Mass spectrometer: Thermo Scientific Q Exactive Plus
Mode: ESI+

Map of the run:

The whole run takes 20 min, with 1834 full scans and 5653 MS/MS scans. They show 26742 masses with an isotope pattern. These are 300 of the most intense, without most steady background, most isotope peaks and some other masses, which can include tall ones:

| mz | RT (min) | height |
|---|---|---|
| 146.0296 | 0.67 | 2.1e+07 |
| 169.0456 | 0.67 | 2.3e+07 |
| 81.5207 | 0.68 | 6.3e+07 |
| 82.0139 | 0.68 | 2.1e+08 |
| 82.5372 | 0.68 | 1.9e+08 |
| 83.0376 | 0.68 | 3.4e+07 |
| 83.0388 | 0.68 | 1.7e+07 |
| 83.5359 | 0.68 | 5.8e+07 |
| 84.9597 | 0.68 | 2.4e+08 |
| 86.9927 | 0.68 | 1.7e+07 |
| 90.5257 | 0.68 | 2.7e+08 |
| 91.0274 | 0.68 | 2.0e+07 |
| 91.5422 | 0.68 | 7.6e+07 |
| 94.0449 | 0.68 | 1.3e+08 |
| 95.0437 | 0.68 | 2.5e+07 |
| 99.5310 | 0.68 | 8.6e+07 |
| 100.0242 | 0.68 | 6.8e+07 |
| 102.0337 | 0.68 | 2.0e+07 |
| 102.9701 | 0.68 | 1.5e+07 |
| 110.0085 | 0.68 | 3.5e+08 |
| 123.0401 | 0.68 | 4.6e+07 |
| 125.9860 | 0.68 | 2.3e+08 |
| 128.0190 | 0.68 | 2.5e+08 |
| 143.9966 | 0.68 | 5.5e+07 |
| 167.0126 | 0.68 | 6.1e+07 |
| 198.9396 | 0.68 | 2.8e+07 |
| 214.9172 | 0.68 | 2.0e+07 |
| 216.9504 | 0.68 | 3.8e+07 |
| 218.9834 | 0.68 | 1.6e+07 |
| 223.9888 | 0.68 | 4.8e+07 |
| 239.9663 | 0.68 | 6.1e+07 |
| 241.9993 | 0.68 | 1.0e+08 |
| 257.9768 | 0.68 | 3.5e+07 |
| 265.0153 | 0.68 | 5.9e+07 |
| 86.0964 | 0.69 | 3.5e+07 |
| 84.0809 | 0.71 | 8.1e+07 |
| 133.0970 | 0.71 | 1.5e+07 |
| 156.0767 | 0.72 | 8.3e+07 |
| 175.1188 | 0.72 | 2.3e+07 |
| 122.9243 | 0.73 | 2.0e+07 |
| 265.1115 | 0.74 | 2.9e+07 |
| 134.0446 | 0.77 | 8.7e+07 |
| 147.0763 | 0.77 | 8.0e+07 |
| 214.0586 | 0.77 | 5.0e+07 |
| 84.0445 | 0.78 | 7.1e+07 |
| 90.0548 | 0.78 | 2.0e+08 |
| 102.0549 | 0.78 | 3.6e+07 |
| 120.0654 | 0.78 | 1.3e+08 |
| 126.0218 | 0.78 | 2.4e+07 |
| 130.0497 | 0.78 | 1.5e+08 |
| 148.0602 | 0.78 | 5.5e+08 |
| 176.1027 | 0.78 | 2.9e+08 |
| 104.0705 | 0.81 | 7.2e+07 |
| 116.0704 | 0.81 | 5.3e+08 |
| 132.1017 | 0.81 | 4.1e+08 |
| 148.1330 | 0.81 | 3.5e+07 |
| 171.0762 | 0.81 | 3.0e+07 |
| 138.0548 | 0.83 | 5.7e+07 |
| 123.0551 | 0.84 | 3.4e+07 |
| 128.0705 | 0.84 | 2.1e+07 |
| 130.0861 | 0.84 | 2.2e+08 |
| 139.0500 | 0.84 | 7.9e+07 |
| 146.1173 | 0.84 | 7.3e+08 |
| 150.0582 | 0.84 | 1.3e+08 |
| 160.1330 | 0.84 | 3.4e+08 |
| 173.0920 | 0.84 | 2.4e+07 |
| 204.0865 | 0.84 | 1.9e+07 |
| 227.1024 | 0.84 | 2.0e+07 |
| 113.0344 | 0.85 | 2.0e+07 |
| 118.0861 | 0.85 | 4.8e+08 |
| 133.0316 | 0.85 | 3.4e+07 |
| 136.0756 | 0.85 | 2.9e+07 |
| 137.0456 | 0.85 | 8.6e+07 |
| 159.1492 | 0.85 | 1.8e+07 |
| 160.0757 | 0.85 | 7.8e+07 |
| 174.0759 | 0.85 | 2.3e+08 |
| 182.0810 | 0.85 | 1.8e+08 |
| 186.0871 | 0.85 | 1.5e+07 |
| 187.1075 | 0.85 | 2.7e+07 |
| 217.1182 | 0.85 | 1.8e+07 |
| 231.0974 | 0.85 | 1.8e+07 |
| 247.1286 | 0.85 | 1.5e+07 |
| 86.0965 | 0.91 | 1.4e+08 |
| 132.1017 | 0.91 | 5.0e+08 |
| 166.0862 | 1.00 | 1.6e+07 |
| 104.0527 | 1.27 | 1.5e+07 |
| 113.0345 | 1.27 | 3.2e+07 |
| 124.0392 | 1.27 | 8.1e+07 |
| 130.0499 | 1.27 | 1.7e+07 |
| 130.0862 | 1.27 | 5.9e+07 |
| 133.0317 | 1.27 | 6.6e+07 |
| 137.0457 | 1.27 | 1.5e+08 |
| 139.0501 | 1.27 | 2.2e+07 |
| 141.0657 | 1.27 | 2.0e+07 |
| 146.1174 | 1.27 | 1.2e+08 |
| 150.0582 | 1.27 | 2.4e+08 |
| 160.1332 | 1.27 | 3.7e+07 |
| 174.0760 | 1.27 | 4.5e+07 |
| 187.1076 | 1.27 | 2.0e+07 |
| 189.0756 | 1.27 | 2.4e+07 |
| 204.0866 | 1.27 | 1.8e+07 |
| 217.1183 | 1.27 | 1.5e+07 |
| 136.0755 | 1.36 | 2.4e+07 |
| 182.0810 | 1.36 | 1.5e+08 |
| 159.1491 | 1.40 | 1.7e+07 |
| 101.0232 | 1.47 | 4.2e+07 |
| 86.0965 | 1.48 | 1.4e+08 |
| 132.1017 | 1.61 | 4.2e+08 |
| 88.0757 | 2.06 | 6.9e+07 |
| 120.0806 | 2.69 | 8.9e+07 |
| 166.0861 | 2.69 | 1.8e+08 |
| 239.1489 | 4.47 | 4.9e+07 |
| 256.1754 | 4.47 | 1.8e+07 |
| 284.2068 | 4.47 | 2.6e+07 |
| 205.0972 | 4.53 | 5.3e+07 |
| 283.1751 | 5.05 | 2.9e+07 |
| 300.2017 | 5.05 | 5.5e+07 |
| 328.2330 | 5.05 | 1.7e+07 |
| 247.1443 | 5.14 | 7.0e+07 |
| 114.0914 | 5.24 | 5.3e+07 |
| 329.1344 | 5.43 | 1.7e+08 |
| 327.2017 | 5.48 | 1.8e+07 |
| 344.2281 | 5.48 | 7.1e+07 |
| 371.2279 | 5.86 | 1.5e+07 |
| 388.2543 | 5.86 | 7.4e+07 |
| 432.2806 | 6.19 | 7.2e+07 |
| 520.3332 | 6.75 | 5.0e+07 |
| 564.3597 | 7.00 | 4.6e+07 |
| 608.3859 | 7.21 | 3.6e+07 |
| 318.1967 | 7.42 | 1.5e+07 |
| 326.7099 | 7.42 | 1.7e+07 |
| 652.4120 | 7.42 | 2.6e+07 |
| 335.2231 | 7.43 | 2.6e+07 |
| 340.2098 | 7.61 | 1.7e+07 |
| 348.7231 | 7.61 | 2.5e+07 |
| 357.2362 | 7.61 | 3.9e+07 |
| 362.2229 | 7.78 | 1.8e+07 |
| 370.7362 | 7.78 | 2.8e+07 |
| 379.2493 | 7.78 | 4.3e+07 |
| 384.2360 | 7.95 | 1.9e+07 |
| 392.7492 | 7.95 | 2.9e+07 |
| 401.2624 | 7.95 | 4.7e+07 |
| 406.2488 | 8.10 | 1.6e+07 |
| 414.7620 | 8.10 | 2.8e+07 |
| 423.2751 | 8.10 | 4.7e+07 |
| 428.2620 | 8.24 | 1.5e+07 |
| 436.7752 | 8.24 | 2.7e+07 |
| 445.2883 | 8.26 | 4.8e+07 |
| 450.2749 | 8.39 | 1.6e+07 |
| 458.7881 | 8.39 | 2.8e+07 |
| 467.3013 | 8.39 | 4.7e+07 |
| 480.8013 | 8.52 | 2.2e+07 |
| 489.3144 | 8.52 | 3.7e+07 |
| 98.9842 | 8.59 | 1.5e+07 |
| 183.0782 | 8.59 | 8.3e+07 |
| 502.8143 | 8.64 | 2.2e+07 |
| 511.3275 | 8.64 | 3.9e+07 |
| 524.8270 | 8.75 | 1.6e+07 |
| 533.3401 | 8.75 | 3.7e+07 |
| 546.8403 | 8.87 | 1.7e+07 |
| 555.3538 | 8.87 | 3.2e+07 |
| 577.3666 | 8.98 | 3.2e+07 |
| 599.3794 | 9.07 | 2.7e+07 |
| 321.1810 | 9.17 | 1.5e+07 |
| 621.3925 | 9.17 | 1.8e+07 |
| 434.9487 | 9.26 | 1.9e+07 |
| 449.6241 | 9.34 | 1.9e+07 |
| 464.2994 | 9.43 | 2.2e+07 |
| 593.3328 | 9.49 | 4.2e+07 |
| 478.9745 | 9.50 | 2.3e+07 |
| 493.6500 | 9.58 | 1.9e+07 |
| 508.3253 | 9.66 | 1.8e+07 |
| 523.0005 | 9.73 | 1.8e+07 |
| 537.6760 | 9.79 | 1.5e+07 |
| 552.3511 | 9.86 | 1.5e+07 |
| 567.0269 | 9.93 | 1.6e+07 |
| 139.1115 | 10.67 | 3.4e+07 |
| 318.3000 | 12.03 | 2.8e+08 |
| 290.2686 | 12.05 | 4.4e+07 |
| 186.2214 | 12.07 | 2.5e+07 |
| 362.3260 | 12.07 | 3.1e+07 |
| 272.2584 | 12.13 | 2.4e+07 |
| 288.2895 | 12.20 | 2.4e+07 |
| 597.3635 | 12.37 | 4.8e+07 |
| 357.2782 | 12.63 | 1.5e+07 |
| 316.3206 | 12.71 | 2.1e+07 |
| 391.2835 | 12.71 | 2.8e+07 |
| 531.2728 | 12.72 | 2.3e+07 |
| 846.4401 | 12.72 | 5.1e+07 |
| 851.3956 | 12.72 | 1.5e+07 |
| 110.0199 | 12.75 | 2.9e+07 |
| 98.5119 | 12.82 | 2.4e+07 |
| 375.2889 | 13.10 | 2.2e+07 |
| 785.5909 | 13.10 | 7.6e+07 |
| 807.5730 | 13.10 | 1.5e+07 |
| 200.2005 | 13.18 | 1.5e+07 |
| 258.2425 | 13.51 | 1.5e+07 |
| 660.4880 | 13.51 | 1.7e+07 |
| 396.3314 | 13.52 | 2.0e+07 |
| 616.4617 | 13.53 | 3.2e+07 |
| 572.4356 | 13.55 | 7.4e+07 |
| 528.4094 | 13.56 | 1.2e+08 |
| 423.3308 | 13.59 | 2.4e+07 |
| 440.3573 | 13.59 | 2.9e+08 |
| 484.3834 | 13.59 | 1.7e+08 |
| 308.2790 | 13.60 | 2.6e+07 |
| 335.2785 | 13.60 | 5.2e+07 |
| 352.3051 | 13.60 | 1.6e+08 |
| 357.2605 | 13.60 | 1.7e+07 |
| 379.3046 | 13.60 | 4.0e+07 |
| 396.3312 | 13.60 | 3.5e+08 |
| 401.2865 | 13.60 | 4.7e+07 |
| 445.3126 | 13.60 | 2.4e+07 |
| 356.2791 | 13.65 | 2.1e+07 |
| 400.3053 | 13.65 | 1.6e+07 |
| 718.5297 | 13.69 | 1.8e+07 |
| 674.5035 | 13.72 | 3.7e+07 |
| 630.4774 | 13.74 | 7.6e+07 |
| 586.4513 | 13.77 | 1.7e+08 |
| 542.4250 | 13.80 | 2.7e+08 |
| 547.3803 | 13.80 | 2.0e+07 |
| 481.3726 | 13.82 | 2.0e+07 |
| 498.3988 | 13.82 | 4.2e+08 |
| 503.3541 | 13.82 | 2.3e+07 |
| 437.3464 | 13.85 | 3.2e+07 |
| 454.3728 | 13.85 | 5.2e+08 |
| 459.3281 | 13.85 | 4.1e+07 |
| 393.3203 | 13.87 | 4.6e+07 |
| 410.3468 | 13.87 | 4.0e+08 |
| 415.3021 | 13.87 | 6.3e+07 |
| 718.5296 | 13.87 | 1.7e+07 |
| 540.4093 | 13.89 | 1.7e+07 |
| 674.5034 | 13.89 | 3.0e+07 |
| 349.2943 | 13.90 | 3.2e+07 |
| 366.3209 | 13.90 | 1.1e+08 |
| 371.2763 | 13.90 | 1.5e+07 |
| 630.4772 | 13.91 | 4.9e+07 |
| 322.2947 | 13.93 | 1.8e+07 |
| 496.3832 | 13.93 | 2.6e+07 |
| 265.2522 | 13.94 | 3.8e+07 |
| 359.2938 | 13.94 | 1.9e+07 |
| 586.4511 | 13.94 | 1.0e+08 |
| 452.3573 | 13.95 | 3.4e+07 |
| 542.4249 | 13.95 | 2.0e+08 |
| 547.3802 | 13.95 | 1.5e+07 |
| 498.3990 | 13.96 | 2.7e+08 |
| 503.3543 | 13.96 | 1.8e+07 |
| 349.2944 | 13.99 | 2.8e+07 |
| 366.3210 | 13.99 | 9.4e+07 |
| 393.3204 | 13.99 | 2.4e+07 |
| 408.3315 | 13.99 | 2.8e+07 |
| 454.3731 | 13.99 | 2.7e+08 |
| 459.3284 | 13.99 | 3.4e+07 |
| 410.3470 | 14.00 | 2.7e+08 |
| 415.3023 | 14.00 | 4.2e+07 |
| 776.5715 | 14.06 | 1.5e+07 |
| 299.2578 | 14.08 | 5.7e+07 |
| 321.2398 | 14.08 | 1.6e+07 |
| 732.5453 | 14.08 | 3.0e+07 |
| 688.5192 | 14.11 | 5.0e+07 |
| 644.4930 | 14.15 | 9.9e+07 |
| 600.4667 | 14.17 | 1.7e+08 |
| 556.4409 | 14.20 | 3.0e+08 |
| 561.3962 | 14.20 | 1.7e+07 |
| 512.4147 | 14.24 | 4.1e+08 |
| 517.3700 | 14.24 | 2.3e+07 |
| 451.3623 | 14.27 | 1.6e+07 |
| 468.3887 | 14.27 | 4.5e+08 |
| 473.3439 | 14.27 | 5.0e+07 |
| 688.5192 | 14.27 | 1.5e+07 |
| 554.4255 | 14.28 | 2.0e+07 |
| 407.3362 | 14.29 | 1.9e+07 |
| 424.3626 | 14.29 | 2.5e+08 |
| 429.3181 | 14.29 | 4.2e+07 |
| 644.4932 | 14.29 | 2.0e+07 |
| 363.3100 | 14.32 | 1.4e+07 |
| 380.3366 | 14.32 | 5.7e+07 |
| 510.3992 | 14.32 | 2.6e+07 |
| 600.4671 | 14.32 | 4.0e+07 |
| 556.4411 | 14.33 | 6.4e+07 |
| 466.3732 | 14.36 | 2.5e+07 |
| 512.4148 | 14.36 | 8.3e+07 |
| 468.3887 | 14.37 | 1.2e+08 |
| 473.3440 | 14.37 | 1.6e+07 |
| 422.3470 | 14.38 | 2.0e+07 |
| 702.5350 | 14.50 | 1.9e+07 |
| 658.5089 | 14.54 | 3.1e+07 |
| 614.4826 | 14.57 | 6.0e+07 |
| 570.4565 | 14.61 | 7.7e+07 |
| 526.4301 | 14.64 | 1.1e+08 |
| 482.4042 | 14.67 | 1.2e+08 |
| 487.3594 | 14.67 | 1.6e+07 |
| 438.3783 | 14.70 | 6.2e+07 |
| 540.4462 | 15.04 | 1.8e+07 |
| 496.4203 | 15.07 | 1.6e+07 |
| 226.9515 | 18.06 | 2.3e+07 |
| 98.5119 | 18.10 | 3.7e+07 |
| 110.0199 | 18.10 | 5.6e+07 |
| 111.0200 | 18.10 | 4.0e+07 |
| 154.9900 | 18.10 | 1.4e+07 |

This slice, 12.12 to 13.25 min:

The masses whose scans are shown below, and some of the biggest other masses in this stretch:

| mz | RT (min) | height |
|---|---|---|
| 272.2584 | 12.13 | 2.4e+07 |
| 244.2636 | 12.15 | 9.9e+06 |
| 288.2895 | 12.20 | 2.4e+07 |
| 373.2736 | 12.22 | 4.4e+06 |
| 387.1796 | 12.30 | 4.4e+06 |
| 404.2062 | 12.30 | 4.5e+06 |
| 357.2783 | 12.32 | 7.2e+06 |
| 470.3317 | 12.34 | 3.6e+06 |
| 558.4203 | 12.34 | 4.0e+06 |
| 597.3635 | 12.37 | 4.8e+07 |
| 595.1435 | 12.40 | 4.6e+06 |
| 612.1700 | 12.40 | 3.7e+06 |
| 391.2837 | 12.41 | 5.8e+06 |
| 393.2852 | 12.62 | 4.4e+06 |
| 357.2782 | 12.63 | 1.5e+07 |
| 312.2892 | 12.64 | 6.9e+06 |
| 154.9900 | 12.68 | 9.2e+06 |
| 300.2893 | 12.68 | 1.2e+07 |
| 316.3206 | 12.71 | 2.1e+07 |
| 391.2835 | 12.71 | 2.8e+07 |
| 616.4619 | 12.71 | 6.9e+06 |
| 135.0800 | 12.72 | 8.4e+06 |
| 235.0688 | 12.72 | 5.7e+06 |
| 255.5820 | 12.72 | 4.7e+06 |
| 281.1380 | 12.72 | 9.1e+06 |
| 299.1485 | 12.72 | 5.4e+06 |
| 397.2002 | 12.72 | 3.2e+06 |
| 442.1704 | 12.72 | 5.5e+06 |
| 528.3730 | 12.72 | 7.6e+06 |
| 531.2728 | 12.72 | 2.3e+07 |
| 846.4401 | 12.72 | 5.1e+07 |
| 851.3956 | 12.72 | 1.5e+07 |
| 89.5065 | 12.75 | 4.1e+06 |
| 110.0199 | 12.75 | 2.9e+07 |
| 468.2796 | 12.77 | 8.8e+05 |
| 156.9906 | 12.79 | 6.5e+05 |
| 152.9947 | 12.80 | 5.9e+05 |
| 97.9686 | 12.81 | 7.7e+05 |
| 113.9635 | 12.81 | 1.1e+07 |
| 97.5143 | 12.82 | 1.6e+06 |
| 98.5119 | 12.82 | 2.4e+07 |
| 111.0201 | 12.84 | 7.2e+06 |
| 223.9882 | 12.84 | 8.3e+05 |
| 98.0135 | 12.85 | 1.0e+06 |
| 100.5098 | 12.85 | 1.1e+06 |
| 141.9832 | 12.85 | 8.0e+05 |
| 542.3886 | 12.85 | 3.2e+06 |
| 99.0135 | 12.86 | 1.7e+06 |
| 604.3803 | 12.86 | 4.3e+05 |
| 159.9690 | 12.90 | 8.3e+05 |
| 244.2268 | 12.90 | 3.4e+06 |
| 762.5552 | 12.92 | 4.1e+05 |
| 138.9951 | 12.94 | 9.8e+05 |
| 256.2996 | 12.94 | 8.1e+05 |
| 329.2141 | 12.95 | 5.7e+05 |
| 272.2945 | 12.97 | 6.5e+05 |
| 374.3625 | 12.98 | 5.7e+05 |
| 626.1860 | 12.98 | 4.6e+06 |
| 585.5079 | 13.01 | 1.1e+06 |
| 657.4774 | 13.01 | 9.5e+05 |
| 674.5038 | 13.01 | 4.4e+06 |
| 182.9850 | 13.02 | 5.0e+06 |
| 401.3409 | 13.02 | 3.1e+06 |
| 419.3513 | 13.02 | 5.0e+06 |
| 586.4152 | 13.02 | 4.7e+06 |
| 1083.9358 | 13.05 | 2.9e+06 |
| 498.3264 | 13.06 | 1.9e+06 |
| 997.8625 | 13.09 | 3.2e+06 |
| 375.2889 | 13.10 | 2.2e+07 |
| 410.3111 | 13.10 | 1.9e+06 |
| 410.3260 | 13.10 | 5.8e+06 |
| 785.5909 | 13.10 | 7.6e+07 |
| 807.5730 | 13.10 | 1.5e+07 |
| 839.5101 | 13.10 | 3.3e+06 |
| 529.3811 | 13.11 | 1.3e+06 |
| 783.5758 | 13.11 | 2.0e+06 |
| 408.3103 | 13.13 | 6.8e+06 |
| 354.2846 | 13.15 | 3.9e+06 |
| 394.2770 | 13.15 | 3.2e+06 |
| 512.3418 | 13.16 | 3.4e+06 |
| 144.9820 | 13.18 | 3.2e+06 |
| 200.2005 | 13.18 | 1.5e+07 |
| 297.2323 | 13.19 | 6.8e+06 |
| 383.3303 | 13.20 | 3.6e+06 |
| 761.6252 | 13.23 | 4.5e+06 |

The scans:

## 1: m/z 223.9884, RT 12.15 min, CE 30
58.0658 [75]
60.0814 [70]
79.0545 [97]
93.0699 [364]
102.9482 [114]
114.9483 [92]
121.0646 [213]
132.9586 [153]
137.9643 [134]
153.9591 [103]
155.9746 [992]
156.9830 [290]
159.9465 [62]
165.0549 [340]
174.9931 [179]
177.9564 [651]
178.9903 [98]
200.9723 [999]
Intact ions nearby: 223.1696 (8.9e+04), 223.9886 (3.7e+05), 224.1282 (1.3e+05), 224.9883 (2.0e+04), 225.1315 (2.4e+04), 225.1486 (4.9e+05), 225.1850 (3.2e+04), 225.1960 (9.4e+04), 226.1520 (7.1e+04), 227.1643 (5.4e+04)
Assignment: Likely inorganic or metal-containing ion. Estimated probability 0.80.

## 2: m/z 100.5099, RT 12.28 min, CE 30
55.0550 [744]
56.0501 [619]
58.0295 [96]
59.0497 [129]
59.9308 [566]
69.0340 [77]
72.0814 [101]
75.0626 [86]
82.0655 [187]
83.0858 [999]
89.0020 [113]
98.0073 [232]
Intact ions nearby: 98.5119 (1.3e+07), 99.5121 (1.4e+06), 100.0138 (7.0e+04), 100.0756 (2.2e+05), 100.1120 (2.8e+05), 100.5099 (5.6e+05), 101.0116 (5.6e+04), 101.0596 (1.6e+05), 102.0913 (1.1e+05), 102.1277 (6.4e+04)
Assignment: No confident formula. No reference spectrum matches. The spectrum may be mixed.

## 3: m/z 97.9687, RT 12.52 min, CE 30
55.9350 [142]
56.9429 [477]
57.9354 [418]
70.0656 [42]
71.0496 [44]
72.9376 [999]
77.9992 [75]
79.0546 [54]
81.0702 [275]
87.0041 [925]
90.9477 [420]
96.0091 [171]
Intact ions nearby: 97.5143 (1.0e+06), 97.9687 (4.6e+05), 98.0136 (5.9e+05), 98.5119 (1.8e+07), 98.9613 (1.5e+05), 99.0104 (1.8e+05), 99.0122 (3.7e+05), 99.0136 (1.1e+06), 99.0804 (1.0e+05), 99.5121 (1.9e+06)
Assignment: No confident formula. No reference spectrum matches. The spectrum may be mixed.

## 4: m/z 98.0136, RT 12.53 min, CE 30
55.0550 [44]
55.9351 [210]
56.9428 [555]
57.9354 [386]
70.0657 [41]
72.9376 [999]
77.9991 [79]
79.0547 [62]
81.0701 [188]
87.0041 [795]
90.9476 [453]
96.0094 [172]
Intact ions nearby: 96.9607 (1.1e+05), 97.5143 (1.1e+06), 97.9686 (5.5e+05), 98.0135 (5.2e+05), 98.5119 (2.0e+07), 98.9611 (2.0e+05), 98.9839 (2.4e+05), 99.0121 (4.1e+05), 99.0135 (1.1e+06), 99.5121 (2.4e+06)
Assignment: No confident formula. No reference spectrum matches. The spectrum may be mixed.

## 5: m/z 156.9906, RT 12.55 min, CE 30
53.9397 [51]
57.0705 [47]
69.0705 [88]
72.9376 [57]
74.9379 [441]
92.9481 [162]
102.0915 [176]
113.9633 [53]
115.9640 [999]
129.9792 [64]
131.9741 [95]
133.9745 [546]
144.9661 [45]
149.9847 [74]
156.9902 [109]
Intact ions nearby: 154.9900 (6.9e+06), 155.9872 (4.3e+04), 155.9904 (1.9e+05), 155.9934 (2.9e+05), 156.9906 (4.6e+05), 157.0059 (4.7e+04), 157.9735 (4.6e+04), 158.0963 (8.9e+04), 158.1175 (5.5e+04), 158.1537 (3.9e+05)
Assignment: Likely inorganic or metal-containing ion. Estimated probability 0.80.

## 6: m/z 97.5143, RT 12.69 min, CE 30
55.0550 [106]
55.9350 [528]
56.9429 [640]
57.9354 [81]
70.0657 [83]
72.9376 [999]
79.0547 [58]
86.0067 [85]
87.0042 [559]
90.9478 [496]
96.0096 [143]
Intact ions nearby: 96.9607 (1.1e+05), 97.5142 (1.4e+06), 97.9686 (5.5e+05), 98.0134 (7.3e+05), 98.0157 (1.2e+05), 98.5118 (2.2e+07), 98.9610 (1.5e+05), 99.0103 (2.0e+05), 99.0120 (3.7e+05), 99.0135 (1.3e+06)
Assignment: No confident formula. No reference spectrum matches. The spectrum may be mixed.

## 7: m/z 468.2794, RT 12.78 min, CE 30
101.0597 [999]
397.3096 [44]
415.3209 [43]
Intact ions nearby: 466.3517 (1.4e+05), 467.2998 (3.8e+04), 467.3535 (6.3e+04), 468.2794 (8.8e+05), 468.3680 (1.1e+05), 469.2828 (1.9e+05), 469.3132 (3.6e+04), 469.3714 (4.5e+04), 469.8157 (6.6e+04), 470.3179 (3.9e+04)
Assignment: Low-mass fragments fit 101.0597 C5H9O2+. Ranked ion formulas (unconfirmed): C21H42NO10+, score 0.72. The first would be C21H38O10 as [M+NH4]+. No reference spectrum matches.

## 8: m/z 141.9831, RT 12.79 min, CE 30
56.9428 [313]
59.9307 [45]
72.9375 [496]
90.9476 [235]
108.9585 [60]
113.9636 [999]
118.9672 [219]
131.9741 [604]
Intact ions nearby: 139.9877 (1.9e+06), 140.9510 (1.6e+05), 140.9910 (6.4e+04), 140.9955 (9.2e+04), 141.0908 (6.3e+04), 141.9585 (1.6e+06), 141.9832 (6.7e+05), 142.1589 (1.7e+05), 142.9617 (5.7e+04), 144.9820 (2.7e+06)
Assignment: Likely inorganic or metal-containing ion. Estimated probability 0.80. The spectrum may be mixed.

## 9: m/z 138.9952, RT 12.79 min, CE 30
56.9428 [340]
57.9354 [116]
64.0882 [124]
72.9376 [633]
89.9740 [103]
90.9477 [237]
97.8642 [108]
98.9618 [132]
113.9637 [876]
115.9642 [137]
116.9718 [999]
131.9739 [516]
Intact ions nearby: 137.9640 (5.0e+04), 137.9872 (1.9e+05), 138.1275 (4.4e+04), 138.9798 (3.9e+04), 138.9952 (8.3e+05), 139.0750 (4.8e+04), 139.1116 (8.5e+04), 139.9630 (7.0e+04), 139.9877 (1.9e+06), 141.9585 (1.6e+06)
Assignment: Likely inorganic or metal-containing ion. Estimated probability 0.80.

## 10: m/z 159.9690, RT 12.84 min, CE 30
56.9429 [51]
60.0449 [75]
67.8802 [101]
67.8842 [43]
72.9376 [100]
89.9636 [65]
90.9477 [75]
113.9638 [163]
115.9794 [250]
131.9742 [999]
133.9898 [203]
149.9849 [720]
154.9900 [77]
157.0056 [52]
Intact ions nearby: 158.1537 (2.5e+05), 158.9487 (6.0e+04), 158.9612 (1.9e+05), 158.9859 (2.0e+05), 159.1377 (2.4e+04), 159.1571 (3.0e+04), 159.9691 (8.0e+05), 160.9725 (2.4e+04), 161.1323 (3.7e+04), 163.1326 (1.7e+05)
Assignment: Likely inorganic or metal-containing ion. Estimated probability 0.80.

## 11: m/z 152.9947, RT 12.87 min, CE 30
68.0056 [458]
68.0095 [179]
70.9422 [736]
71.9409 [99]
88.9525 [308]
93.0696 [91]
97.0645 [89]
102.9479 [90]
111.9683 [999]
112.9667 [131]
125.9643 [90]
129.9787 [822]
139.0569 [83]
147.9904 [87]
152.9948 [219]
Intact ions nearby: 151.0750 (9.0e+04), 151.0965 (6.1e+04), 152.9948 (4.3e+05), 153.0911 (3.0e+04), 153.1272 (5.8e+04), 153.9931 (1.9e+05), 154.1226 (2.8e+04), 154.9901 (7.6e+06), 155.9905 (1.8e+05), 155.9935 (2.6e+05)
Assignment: Likely inorganic or metal-containing ion. Estimated probability 0.80.

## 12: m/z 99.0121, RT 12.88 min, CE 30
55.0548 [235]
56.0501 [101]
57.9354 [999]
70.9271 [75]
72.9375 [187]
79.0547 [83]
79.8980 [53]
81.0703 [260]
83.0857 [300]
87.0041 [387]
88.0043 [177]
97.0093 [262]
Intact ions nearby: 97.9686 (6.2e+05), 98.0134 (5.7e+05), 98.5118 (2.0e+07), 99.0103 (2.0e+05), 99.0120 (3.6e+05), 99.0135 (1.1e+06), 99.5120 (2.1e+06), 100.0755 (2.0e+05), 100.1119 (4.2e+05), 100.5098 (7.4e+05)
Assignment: No confident formula. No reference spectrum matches. The spectrum may be mixed.

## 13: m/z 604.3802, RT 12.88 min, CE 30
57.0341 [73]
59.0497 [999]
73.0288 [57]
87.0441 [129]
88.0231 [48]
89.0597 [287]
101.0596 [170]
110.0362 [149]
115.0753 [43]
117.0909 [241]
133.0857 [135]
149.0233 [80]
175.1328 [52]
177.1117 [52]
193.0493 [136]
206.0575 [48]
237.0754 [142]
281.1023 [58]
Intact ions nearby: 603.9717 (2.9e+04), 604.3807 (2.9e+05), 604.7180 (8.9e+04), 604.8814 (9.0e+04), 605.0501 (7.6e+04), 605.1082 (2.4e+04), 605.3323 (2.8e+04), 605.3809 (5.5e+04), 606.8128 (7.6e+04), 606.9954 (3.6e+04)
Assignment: Low-mass fragments fit 117.0909 C6H13O2+, 101.0596 C5H9O2+, 89.0597 C4H9O2+, 87.0441 C4H7O2+, 59.0497 C3H7O+. Commonly read as 89.0597 (polyethylene glycol unit), though other structures fit. Ranked ion formulas (unconfirmed): C32H55NNaO8+, score 0.14. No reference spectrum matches. The spectrum may be mixed.

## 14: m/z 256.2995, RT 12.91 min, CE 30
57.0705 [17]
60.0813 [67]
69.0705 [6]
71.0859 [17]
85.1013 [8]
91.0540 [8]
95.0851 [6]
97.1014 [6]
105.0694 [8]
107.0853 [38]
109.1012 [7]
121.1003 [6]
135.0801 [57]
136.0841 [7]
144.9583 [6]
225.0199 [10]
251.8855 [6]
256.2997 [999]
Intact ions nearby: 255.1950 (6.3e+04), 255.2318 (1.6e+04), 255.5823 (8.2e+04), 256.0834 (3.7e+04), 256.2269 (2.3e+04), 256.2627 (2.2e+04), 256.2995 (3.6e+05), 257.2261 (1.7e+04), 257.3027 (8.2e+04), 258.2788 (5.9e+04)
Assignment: Likely formula C17H38N ([M]+, ion C17H38N+).

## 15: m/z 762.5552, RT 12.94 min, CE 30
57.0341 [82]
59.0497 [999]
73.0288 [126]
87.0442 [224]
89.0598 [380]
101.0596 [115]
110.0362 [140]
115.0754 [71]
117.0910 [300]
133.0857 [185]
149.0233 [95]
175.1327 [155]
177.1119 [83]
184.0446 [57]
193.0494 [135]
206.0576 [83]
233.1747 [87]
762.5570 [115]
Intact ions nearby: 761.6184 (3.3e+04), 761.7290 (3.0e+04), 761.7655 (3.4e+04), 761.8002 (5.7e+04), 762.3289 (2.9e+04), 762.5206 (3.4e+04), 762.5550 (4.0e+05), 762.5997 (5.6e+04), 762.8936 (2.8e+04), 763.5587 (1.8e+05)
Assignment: Low-mass fragments fit 117.0910 C6H13O2+, 89.0598 C4H9O2+, 87.0442 C4H7O2+, 73.0288 C3H5O2+, 59.0497 C3H7O+. Commonly read as 89.0598 (polyethylene glycol unit), though other structures fit. No confident formula. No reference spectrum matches.

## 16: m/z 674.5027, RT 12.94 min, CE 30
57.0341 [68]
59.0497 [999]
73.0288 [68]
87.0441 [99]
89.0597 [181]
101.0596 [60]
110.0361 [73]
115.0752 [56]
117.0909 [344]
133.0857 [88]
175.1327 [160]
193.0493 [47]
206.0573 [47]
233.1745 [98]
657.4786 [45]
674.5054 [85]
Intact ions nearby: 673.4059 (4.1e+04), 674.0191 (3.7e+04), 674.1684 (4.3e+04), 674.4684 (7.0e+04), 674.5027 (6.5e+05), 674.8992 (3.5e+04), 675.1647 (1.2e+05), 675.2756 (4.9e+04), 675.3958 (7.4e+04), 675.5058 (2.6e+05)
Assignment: [M+NH4]+ of C33H68O12, probably PPG (11), CC(O)COC(C)COC(C)COC(C)COC(C)COC(C)COC(C)COC(C)COC(C)COC(C)COC(C)CO. Estimated probability 0.90. Class: Organooxygen compounds.
Chance of each structure for C33H68O12 [M+NH4]+:
  PPG (11), CC(O)COC(C)COC(C)COC(C)COC(C)COC(C)COC(C)COC(C)COC(C)COC(C)COC(C)CO 90%
  not listed 10%

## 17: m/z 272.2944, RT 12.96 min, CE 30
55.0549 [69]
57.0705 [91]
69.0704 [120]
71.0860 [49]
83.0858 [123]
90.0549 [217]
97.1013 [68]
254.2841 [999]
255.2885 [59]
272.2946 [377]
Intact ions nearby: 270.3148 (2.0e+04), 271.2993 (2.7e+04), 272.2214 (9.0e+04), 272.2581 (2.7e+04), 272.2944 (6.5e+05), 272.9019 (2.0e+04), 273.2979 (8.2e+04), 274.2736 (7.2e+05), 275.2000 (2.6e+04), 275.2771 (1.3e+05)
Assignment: Mass differences fit H2O to 254.2841. Tentatively the lipid SPB 17:0;O (C17H37NO, [M+H]+). Estimated probability 0.78.

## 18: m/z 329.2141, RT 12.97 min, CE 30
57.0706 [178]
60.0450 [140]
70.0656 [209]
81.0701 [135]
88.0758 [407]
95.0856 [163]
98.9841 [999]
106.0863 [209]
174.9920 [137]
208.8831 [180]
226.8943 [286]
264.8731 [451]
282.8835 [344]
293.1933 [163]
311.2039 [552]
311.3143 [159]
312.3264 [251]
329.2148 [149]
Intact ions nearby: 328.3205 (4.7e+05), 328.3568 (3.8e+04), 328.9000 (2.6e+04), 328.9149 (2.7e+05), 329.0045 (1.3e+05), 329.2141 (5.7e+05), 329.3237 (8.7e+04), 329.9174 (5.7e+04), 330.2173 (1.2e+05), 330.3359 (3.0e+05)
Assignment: Mass differences fit H2O to 311.2039. Low-mass fragments fit 106.0863 C4H12NO2+, 95.0856 C7H11+, 88.0758 C4H10NO+, 70.0656 C4H8N+, 57.0706 C4H9+. Commonly read as 70.0656 (proline immonium), though other structures fit. No confident formula. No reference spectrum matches. The spectrum may be mixed.

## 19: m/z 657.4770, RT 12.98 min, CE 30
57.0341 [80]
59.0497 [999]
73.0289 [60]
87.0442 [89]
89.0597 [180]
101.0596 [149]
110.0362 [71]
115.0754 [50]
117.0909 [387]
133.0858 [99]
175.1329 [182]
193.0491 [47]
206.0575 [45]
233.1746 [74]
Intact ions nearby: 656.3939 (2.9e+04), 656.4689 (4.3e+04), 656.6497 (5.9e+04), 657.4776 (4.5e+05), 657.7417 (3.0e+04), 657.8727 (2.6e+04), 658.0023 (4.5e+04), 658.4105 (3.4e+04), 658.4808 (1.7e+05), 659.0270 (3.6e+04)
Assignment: Comes out with scan 16, and together they fit one molecule, C33H68O12, as [M+NH4]+ there and [M+H]+ here. [M+H]+ of C33H68O12, probably PPG (11), CC(O)COC(C)COC(C)COC(C)COC(C)COC(C)COC(C)COC(C)COC(C)COC(C)COC(C)CO. Estimated probability 0.87. Class: Organooxygen compounds.
Chance of each structure for C33H68O12 [M+H]+:
  PPG (11), CC(O)COC(C)COC(C)COC(C)COC(C)COC(C)COC(C)COC(C)COC(C)COC(C)COC(C)CO 87%
  not listed 13%

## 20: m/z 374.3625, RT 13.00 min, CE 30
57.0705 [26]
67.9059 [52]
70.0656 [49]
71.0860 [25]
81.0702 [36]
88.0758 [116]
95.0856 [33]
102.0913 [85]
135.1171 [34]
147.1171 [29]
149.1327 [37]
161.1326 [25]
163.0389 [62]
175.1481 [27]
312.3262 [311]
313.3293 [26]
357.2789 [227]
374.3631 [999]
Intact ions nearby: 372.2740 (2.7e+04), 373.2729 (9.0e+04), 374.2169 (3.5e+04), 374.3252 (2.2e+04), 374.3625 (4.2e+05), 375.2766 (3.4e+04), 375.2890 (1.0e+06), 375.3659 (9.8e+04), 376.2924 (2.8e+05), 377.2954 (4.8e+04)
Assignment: [M]+ of C22H48NO3; a weak lead is hexadecyl-tris(2-hydroxyethyl)azanium, CCCCCCCCCCCCCCCC[N+](CCO)(CCO)CCO or something close to it. Estimated probability 0.53. Class: Organonitrogen compounds. A better scan would help confirm this.

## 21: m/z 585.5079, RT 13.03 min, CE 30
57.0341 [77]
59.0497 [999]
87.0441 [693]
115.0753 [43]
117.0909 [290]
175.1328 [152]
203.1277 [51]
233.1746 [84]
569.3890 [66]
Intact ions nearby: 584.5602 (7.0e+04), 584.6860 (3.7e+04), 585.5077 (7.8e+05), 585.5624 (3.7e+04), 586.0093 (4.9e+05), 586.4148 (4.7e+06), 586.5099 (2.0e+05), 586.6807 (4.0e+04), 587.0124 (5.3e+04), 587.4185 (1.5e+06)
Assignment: Low-mass fragments fit 117.0909 C6H13O2+, 87.0441 C4H7O2+, 59.0497 C3H7O+, 57.0341 C3H5O+. Ranked ion formulas (unconfirmed): C35H69O6+, score 0.89. The first would be C35H68O6 as [M+H]+. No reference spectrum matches.

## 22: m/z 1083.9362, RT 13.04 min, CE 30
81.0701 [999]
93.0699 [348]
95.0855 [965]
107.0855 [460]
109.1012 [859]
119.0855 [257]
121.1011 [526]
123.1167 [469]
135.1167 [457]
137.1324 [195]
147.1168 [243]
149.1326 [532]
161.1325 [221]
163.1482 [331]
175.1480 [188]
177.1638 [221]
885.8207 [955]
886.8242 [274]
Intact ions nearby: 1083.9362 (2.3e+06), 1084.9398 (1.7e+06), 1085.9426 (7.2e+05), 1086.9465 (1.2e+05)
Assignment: Tentative composition C65H127O11+. Estimated probability 0.51.
Chance of each structure for C65H126O11 [M+H]+:
  Hypsiziprenol-A13, C=CC(C)(O)CCC=C(C)CCCC(C)(O)CCCC(C)(O)CCCC(C)(O)CCCC(C)(O)CCCC(C)(O)CCCC(C)(O)CCCC(C)(O)CCCC(C)(O)CCCC(C)(O)CCCC(C)(O)CCC=C(C)C 11%
  not listed 89%

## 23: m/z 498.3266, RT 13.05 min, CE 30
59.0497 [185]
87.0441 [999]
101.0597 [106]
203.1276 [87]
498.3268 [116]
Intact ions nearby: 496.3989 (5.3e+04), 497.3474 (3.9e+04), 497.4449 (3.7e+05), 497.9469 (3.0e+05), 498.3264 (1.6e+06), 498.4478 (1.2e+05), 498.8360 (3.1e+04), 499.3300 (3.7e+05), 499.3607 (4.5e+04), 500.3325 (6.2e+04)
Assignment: Likely formula C23H44O10 ([M+NH4]+, ion C23H48NO10+). Estimated probability 0.82.
Chance of each structure for C23H44O10 [M+NH4]+:
  CC(COC(C)COC(C)COC(C)COC(C)COC(C)COC(C)COC=O)OC=O (in silico) 17%
  not listed 83%

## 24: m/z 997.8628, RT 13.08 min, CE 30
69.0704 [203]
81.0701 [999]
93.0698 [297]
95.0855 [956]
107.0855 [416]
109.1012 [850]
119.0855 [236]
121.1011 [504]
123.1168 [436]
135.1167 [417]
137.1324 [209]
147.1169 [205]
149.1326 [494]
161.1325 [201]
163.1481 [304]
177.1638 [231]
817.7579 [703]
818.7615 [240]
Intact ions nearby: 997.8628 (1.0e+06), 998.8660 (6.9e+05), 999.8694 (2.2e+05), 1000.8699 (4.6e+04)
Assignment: Low-mass fragments fit 149.1326 C11H17+, 121.1011 C9H13+, 109.1012 C8H13+, 95.0855 C7H11+, 81.0701 C6H9+. No confident formula. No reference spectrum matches.

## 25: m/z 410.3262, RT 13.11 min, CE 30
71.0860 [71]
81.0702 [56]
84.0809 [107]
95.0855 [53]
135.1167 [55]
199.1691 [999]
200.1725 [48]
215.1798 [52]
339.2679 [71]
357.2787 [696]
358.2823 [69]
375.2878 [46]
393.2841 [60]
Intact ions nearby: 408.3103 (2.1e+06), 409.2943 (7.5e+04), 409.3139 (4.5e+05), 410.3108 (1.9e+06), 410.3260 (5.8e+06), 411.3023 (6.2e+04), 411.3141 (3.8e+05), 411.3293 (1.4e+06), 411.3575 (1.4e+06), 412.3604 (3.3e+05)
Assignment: Likely ChenoDeoxyCholic acid, CC(CCC(=O)O)C1CCC2C3C(O)CC4CC(O)CCC4(C)C3CCC12C or a close isomer (C24H40O4, [M+NH4]+). Estimated probability 0.71. Class: Steroids and steroid derivatives.

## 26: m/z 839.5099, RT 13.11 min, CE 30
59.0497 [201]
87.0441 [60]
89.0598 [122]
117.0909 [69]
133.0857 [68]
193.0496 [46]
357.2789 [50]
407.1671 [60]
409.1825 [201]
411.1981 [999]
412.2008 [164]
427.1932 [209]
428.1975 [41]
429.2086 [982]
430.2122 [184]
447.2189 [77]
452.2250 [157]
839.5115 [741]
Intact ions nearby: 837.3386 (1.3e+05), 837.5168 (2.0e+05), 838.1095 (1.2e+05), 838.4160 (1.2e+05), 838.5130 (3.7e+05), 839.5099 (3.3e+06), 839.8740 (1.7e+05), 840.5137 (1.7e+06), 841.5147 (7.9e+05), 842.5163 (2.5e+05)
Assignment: Low-mass fragments fit 117.0909 C6H13O2+, 89.0598 C4H9O2+, 87.0441 C4H7O2+, 59.0497 C3H7O+. No confident formula. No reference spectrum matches.

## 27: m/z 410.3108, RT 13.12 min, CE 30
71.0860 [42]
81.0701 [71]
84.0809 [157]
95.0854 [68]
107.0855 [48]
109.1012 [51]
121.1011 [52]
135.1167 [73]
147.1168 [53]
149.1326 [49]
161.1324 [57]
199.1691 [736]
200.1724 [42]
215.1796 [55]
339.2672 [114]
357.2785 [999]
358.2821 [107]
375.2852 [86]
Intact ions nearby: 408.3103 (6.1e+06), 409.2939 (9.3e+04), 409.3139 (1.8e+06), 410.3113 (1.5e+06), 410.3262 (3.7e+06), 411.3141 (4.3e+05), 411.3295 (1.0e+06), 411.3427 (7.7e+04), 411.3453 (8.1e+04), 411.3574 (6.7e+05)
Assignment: The ion is C20H44NO7+. A better scan would help confirm this. Some main peaks are unassigned, so the spectrum may be mixed. The spectrum may be mixed.

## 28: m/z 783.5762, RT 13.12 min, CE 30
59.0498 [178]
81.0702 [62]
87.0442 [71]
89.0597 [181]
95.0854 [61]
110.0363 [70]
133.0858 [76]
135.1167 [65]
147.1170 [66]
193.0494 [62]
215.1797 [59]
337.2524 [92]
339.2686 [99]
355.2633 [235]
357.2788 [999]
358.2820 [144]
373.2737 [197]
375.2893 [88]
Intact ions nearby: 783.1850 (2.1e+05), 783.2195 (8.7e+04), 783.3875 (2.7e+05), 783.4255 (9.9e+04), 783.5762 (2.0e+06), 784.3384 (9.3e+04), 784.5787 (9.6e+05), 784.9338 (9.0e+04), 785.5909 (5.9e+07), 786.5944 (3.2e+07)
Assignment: [M+H]+ of C48H78O8; a weak lead is CC(CCC(=O)O)C1CCC2C3C(O)CC4CC(OC(=O)CCC(C)C5CCC6C7C(O)CC8CC(O)CCC8(C)C7CC(O)C56C)CCC4(C)C3CCC12C or something close to it. A better scan would help confirm this. Estimated probability 0.51.
Chance of each structure for C48H78O8 [M+H]+:
  CC(CCC(=O)O)C1CCC2C3C(O)CC4CC(OC(=O)CCC(C)C5CCC6C7C(O)CC8CC(O)CCC8(C)C7CC(O)C56C)CCC4(C)C3CCC12C 27%
  CC(CCC(=O)OC1CCC2(C)C(C1)CC(O)C1C2CC(O)C2(C)C(C(C)CCC(=O)O)CCC12)C1CCC2C3CCC4CC(O)CCC4(C)C3CC(O)C12C 7%
  CC(CCC(=O)OC1CCC2(C)C(C1)CC(O)C1C2CC(O)C2(C)C(C(C)CCC(=O)O)CCC12)C1CCC2C3C(O)CC4CC(O)CCC4(C)C3CCC12C 5%
  not listed 61%

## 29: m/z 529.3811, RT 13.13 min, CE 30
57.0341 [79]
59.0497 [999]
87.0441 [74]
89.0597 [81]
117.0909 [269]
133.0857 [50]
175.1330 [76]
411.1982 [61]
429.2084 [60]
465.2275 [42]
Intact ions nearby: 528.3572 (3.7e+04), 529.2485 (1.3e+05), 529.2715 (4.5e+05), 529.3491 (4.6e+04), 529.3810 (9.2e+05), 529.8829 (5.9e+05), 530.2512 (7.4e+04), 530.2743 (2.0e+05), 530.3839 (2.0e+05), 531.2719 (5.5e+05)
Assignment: Low-mass fragments fit 117.0909 C6H13O2+, 89.0597 C4H9O2+, 87.0441 C4H7O2+, 59.0497 C3H7O+, 57.0341 C3H5O+. No confident formula. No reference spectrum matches. The spectrum may be mixed.

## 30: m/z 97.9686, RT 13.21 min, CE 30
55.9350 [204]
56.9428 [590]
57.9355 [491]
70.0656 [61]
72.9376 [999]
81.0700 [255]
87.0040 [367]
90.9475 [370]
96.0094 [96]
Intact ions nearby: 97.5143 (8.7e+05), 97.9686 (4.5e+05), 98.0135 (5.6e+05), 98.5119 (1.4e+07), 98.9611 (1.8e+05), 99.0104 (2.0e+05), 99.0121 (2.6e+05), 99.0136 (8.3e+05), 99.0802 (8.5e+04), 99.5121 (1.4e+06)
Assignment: Likely inorganic or metal-containing ion. Estimated probability 0.80. The spectrum may be mixed.

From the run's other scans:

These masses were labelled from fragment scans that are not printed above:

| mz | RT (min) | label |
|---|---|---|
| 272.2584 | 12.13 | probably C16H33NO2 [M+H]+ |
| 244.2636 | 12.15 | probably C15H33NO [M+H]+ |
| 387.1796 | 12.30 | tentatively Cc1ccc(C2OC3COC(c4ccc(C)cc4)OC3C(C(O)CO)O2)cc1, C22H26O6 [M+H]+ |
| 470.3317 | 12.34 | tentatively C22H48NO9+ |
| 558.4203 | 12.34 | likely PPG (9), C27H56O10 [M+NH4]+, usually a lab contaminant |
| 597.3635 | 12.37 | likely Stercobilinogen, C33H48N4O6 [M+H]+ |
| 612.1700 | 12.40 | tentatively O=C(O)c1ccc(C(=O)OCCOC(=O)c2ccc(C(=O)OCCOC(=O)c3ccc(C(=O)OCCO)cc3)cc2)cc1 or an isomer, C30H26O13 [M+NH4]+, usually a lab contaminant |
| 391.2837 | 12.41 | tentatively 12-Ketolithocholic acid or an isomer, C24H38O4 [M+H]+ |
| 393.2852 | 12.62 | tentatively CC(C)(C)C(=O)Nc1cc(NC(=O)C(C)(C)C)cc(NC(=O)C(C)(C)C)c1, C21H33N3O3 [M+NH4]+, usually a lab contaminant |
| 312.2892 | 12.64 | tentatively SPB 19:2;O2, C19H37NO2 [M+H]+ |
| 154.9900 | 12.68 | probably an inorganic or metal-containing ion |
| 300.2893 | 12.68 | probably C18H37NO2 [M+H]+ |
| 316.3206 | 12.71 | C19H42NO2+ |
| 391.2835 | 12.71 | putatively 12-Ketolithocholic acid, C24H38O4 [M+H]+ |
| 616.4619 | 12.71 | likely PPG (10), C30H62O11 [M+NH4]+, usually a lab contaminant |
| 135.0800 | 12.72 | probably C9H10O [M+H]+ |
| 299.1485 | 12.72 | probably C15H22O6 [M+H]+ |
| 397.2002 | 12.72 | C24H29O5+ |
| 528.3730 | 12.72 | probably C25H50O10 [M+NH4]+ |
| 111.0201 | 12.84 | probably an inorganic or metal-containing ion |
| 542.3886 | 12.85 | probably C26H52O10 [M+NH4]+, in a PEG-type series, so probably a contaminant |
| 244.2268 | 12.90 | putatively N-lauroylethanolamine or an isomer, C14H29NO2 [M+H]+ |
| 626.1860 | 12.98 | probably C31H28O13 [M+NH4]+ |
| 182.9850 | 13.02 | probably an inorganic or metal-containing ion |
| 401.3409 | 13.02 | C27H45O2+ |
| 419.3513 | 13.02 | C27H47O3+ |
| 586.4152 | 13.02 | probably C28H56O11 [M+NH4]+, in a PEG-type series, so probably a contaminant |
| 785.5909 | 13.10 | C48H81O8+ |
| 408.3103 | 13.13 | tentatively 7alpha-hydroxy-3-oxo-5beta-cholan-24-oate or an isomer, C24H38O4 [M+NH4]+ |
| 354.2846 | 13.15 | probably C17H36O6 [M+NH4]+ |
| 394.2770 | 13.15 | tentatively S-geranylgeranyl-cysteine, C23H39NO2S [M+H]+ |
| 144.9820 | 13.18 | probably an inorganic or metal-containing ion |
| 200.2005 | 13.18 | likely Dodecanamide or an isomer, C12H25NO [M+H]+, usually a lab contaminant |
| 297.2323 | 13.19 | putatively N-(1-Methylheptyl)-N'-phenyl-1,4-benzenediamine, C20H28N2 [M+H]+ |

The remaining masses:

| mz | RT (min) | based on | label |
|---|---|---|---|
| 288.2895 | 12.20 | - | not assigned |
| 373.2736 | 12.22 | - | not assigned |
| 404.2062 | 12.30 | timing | probably [M+NH4]+ of the molecule that gives 387.1796 (C22H26O6) |
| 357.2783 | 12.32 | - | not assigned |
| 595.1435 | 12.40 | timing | probably [M+H]+ of the molecule that gives 612.1700 (C30H26O13), usually a lab contaminant |
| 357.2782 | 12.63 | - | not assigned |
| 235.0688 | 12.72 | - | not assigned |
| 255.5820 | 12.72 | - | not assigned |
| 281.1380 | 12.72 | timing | probably [M+H-H2O]+ of the molecule that gives 299.1485 (C15H22O6) |
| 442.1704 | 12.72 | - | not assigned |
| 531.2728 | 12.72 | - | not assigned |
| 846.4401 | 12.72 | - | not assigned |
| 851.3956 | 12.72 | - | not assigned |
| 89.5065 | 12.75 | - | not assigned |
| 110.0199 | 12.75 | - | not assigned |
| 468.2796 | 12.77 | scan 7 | not assigned |
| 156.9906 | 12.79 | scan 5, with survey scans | probably an isotope peak of 154.9900 |
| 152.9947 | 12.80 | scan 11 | probably an inorganic or metal-containing ion |
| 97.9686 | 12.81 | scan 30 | probably an inorganic or metal-containing ion |
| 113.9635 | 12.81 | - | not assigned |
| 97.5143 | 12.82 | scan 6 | not assigned |
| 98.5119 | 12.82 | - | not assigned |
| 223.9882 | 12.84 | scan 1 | probably an inorganic or metal-containing ion |
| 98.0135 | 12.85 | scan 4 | not assigned |
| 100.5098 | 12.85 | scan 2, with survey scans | probably an isotope peak of 98.5119 |
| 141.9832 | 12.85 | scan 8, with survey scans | probably an isotope peak of 139.9877 |
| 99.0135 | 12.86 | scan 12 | not assigned |
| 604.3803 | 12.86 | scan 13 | not assigned |
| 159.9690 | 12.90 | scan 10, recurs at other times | probably an inorganic or metal-containing ion (perhaps background, or a peak's tail) |
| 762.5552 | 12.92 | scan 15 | not assigned |
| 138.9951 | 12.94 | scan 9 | probably an inorganic or metal-containing ion |
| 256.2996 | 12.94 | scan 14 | probably C17H38N [M]+ |
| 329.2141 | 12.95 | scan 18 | not assigned |
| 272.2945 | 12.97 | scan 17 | tentatively SPB 17:0;O, C17H37NO [M+H]+ |
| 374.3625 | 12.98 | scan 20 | tentatively hexadecyl-tris(2-hydroxyethyl)azanium or an isomer, C22H48NO3 [M]+, usually a lab contaminant |
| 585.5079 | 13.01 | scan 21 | not assigned |
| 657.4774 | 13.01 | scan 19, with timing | probably [M+H]+ of the molecule that gives 674.5038 (likely PPG (11)), usually a lab contaminant |
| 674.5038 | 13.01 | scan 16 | likely PPG (11), C33H68O12 [M+NH4]+, usually a lab contaminant |
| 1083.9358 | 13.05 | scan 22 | tentatively C65H127O11+ |
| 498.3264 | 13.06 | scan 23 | probably C23H44O10 [M+NH4]+ |
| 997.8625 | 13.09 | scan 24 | not assigned |
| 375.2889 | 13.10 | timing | probably [M+H-H2O]+ of the molecule that gives 410.3260 (likely ChenoDeoxyCholic acid or an isomer) |
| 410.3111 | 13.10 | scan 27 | probably C20H44NO7+ (the spectrum may be mixed) |
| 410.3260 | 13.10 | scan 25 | likely ChenoDeoxyCholic acid or an isomer, C24H40O4 [M+NH4]+ |
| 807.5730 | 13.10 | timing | probably [2M+Na]+ of the molecule that gives 410.3260 (likely ChenoDeoxyCholic acid or an isomer) |
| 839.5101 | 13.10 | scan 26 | not assigned |
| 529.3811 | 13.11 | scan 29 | not assigned |
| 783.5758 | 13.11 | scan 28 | tentatively CC(CCC(=O)O)C1CCC2C3C(O)CC4CC(OC(=O)CCC(C)C5CCC6C7C(O)CC8CC(O)CCC8(C)C7CC(O)C56C)CCC4(C)C3CCC12C or an isomer, C48H78O8 [M+H]+ |
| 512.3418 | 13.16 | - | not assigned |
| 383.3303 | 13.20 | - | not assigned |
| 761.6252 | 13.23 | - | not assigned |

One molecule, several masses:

- At 12.30 min, 2 masses probably come from one molecule, tentatively Cc1ccc(C2OC3COC(c4ccc(C)cc4)OC3C(C(O)CO)O2)cc1 (C22H26O6): 387.1796 [M+H]+ and 404.2062 [M+NH4]+.
- At 12.40 min, 2 masses probably come from one molecule, tentatively O=C(O)c1ccc(C(=O)OCCOC(=O)c2ccc(C(=O)OCCOC(=O)c3ccc(C(=O)OCCO)cc3)cc2)cc1 or an isomer (C30H26O13), usually a lab contaminant: 612.1700 [M+NH4]+ and 595.1435 [M+H]+.
- At 12.72 min, 2 masses probably come from one molecule, C15H22O6: 299.1485 [M+H]+ and 281.1380 [M+H-H2O]+.
- At 13.01 min, 2 masses probably come from one molecule, likely PPG (11) (C33H68O12), usually a lab contaminant: 674.5038 [M+NH4]+ and 657.4774 [M+H]+.
- At 13.10 min, 3 masses probably come from one molecule, likely ChenoDeoxyCholic acid or an isomer (C24H40O4): 410.3260 [M+NH4]+, 375.2889 [M+H-H2O]+ and 807.5730 [2M+Na]+.